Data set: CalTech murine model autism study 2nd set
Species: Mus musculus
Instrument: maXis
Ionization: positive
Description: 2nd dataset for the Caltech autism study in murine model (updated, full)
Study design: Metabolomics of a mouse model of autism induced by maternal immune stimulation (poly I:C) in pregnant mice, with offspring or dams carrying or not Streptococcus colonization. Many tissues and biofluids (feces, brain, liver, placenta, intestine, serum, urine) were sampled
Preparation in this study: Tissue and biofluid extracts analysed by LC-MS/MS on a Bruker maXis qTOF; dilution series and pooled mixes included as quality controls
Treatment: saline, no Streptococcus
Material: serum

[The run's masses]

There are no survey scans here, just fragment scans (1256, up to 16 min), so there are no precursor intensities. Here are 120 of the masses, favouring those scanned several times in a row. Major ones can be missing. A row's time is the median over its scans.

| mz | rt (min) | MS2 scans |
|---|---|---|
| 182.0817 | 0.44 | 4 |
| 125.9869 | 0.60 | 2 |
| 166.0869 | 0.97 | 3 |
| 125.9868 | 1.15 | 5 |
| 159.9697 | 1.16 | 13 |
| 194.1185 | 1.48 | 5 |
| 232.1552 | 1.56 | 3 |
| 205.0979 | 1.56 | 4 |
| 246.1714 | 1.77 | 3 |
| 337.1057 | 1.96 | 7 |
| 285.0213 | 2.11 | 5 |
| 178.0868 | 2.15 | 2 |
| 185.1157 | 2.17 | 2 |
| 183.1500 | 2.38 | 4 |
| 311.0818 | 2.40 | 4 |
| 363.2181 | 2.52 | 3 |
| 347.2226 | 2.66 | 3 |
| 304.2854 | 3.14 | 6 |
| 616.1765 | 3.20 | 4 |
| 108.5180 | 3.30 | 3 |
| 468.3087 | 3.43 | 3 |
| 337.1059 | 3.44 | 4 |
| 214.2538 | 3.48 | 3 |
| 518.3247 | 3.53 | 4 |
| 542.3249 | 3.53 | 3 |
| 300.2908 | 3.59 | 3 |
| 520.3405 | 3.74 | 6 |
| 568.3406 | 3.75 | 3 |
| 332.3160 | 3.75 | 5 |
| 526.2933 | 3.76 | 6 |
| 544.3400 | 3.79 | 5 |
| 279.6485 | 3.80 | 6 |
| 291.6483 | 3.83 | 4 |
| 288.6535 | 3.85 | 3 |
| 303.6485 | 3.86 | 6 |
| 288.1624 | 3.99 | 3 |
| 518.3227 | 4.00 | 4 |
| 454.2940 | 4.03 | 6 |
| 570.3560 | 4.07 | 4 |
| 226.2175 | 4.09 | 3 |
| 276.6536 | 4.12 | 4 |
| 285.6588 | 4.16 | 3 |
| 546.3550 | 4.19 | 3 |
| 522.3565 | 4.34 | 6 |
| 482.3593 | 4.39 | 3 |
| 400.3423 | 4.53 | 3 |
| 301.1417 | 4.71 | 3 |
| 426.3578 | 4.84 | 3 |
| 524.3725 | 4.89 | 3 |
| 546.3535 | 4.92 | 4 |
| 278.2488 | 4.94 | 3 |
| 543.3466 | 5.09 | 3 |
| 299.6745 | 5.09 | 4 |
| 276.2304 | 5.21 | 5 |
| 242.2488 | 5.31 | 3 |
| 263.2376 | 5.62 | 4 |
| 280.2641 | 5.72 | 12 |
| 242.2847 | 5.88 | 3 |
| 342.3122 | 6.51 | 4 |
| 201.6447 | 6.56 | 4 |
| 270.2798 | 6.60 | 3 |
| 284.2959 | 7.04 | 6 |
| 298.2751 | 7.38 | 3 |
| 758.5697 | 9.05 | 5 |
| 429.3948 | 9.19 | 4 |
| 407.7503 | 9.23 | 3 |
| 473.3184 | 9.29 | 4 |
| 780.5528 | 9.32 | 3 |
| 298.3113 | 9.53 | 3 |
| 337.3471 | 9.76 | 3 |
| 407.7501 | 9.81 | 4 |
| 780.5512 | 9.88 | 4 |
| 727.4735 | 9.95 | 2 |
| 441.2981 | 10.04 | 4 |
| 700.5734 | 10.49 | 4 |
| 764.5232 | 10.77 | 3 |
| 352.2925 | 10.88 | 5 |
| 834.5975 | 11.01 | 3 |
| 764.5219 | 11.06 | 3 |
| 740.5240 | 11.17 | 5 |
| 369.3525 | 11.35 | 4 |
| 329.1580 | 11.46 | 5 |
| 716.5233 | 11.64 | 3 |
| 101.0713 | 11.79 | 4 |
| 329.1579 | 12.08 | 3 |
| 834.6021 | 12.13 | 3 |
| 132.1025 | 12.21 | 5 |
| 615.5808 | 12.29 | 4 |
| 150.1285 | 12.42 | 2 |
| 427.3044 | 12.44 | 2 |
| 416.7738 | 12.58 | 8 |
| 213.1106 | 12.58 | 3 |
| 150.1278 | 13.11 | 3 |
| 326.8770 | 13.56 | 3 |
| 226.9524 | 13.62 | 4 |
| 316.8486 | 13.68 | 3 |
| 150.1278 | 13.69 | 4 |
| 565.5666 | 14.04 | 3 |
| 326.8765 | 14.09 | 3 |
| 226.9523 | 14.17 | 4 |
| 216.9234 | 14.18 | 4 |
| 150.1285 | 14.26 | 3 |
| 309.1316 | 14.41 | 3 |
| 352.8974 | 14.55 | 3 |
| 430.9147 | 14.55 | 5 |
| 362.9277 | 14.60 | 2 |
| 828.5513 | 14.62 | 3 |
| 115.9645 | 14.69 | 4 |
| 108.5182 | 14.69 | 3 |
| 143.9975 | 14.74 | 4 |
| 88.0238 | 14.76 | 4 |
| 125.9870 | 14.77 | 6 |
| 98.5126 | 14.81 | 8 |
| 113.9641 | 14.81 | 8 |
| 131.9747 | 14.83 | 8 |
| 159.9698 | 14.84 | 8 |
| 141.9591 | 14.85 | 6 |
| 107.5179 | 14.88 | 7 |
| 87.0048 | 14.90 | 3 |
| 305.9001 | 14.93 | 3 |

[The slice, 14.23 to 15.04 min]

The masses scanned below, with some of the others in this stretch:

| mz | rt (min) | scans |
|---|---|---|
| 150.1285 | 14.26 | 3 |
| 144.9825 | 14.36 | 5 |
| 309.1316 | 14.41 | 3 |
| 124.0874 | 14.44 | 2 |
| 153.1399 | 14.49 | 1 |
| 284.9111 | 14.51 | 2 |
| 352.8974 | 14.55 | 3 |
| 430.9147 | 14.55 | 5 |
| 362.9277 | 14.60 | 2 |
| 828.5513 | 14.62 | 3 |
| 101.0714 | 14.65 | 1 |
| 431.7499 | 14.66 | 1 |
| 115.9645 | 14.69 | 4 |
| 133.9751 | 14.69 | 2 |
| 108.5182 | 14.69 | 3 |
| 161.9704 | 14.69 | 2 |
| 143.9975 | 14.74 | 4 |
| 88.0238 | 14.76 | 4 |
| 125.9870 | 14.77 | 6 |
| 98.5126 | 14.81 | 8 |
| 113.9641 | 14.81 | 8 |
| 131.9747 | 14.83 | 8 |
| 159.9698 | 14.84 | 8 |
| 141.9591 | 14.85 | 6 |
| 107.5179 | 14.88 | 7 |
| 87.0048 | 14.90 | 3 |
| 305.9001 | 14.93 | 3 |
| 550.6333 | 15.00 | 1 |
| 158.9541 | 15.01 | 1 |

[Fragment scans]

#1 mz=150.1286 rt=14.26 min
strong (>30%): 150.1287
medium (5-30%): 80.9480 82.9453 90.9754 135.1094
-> Tentative composition C10H16N+. A better scan would help confirm this.

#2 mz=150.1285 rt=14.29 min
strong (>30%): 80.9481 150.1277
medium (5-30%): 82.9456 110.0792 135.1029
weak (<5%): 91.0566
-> Tentative composition C10H16N+. A better scan would help confirm this.

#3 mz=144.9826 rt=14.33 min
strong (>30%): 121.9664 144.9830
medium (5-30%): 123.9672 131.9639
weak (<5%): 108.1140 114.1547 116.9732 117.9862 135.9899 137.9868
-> Likely inorganic or metal-containing ion. Estimated probability 0.80.

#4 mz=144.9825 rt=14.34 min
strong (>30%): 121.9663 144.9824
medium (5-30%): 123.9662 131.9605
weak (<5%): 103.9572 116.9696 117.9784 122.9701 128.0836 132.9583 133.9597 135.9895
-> Likely inorganic or metal-containing ion. Estimated probability 0.80.

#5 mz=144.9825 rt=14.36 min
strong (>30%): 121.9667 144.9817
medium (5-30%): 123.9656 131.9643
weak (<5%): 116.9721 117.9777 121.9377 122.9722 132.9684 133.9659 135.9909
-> Likely inorganic or metal-containing ion. Estimated probability 0.80.

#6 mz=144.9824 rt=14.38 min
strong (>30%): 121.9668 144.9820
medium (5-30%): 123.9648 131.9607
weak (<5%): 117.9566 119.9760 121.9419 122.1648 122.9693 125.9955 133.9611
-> Likely inorganic or metal-containing ion. Estimated probability 0.80.

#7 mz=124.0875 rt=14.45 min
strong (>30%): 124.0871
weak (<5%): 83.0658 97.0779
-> Tentative composition C6H10N3+. A better scan would help confirm this.

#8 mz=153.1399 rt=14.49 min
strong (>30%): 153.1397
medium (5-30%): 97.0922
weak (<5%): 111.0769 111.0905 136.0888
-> Tentative composition C9H17N2+. A better scan would help confirm this.

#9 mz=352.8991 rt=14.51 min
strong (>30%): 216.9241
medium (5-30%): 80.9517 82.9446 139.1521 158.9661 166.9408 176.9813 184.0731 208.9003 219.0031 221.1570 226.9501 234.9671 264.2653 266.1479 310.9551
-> Likely inorganic or metal-containing ion. A better scan would help confirm this. Estimated probability 0.70.

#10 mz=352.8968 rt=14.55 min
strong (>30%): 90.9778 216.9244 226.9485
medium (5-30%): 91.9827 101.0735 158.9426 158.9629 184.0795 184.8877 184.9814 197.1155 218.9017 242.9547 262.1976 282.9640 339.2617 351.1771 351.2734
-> Likely inorganic or metal-containing ion. A better scan would help confirm this. Estimated probability 0.77.

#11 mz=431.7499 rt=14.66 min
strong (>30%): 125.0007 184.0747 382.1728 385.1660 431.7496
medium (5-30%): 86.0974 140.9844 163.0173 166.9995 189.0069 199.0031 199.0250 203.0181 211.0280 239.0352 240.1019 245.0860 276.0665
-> Unassigned.

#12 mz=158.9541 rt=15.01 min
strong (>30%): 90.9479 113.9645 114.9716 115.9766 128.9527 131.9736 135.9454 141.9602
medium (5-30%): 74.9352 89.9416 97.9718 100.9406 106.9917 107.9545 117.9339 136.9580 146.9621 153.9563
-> Likely inorganic or metal-containing ion. Estimated probability 0.80.

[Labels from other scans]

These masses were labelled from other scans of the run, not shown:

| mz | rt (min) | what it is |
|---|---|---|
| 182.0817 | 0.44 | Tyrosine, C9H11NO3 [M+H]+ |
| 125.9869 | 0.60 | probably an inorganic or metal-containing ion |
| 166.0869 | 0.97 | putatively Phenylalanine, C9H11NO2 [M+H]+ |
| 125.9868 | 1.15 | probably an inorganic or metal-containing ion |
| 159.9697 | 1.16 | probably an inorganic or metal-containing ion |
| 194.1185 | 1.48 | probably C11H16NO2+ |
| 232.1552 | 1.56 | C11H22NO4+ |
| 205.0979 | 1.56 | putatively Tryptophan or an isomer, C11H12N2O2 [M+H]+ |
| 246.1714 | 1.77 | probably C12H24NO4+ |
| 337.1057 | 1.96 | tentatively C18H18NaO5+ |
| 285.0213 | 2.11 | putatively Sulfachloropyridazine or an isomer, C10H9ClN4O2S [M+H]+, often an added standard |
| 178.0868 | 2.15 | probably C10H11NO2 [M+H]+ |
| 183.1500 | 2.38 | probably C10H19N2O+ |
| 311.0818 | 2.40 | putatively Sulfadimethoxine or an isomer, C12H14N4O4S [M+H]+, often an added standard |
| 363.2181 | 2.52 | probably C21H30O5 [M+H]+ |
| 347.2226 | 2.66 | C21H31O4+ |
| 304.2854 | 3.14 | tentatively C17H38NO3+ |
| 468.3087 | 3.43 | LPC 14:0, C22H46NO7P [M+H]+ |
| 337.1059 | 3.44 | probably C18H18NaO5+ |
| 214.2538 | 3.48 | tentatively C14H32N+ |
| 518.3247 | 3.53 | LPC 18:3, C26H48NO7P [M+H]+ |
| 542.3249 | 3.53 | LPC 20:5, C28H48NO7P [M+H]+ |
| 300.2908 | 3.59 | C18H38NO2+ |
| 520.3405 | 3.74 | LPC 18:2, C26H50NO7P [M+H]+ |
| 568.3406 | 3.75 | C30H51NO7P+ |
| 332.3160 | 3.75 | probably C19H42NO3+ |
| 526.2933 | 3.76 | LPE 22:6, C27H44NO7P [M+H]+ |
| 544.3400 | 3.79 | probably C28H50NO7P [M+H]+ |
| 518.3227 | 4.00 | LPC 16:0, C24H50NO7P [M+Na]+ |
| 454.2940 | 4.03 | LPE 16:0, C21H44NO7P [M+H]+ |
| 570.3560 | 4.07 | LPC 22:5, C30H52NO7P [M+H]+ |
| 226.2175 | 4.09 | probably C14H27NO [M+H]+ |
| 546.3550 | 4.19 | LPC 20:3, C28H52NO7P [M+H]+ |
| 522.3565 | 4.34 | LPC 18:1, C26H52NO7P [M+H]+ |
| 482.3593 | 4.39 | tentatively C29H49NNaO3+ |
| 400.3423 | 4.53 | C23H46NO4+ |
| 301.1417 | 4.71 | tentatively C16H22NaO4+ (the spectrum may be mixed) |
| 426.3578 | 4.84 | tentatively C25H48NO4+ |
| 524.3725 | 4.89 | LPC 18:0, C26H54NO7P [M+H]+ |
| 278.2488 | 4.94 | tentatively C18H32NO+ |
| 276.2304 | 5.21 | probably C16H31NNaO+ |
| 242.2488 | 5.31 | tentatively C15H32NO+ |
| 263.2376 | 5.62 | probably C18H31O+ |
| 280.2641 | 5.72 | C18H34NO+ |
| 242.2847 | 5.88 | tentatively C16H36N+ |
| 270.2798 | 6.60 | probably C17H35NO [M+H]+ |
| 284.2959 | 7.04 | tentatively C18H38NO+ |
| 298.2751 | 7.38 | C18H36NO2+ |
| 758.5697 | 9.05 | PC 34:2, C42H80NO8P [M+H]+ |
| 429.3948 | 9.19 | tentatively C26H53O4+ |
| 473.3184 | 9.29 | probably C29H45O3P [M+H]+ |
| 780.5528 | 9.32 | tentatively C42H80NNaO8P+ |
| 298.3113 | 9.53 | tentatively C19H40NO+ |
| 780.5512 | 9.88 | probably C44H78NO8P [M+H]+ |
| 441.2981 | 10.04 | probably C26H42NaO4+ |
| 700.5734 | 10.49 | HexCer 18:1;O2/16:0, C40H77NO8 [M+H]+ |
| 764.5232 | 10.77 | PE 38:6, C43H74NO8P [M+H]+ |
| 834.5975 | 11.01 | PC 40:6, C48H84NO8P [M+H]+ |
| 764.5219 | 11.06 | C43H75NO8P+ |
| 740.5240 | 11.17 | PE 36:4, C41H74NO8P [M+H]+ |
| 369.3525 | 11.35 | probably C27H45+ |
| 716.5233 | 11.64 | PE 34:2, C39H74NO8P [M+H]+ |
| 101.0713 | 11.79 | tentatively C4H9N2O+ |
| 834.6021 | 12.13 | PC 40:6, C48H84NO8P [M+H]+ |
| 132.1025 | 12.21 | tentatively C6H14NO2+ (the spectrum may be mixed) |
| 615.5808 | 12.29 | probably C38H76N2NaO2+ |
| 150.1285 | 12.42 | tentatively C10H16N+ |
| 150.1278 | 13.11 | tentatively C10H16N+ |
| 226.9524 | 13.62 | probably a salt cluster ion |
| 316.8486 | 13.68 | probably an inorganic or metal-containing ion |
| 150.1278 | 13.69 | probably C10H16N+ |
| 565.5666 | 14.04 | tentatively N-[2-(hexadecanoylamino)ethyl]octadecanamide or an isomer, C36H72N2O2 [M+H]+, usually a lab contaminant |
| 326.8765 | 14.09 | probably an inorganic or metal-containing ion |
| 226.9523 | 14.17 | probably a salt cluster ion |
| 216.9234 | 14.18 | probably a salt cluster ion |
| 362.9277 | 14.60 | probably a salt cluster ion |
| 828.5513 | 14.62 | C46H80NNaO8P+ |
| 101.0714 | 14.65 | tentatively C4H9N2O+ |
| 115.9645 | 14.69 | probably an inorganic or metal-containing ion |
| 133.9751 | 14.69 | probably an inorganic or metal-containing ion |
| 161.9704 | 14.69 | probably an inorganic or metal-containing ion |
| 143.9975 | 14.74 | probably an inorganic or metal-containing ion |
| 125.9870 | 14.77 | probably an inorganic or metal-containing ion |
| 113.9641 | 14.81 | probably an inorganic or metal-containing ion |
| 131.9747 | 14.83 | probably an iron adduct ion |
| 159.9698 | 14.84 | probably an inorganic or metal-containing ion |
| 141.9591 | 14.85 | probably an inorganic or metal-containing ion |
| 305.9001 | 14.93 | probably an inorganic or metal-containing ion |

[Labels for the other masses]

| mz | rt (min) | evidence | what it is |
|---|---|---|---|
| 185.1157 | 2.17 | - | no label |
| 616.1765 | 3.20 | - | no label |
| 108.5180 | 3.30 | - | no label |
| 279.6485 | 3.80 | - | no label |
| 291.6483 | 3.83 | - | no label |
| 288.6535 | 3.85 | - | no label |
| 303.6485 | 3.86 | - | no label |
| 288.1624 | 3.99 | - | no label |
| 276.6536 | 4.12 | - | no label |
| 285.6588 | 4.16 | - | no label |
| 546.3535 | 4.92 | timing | probably [M+Na]+ of the molecule that gives 524.3725 (LPC 18:0) |
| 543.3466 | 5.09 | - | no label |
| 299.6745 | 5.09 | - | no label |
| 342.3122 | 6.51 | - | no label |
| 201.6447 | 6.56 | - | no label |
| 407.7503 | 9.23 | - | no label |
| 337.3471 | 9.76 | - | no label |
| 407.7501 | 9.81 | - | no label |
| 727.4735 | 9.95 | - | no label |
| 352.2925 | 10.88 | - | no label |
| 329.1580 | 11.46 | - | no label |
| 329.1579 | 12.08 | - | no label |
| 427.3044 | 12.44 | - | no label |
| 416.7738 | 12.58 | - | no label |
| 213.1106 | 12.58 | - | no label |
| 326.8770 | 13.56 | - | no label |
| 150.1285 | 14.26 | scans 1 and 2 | tentatively C10H16N+ |
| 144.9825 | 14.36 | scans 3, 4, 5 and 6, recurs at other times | probably an inorganic or metal-containing ion (perhaps background, or a peak's tail) |
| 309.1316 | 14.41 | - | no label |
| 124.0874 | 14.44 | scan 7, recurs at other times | tentatively C6H10N3+ (perhaps background, or a peak's tail) |
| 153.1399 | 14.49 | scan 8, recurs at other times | tentatively C9H17N2+ (perhaps background, or a peak's tail) |
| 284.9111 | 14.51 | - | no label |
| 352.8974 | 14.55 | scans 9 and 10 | probably an inorganic or metal-containing ion |
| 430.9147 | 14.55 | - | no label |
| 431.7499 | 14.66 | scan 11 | no label |
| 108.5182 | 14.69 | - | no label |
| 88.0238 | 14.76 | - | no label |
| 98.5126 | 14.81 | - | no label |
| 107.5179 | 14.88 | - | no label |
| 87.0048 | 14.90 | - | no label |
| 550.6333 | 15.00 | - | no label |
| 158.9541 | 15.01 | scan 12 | probably an inorganic or metal-containing ion |

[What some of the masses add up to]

- At 4.89 min, 2 masses probably come from one molecule, LPC 18:0 (C26H54NO7P): 524.3725 [M+H]+ and 546.3535 [M+Na]+.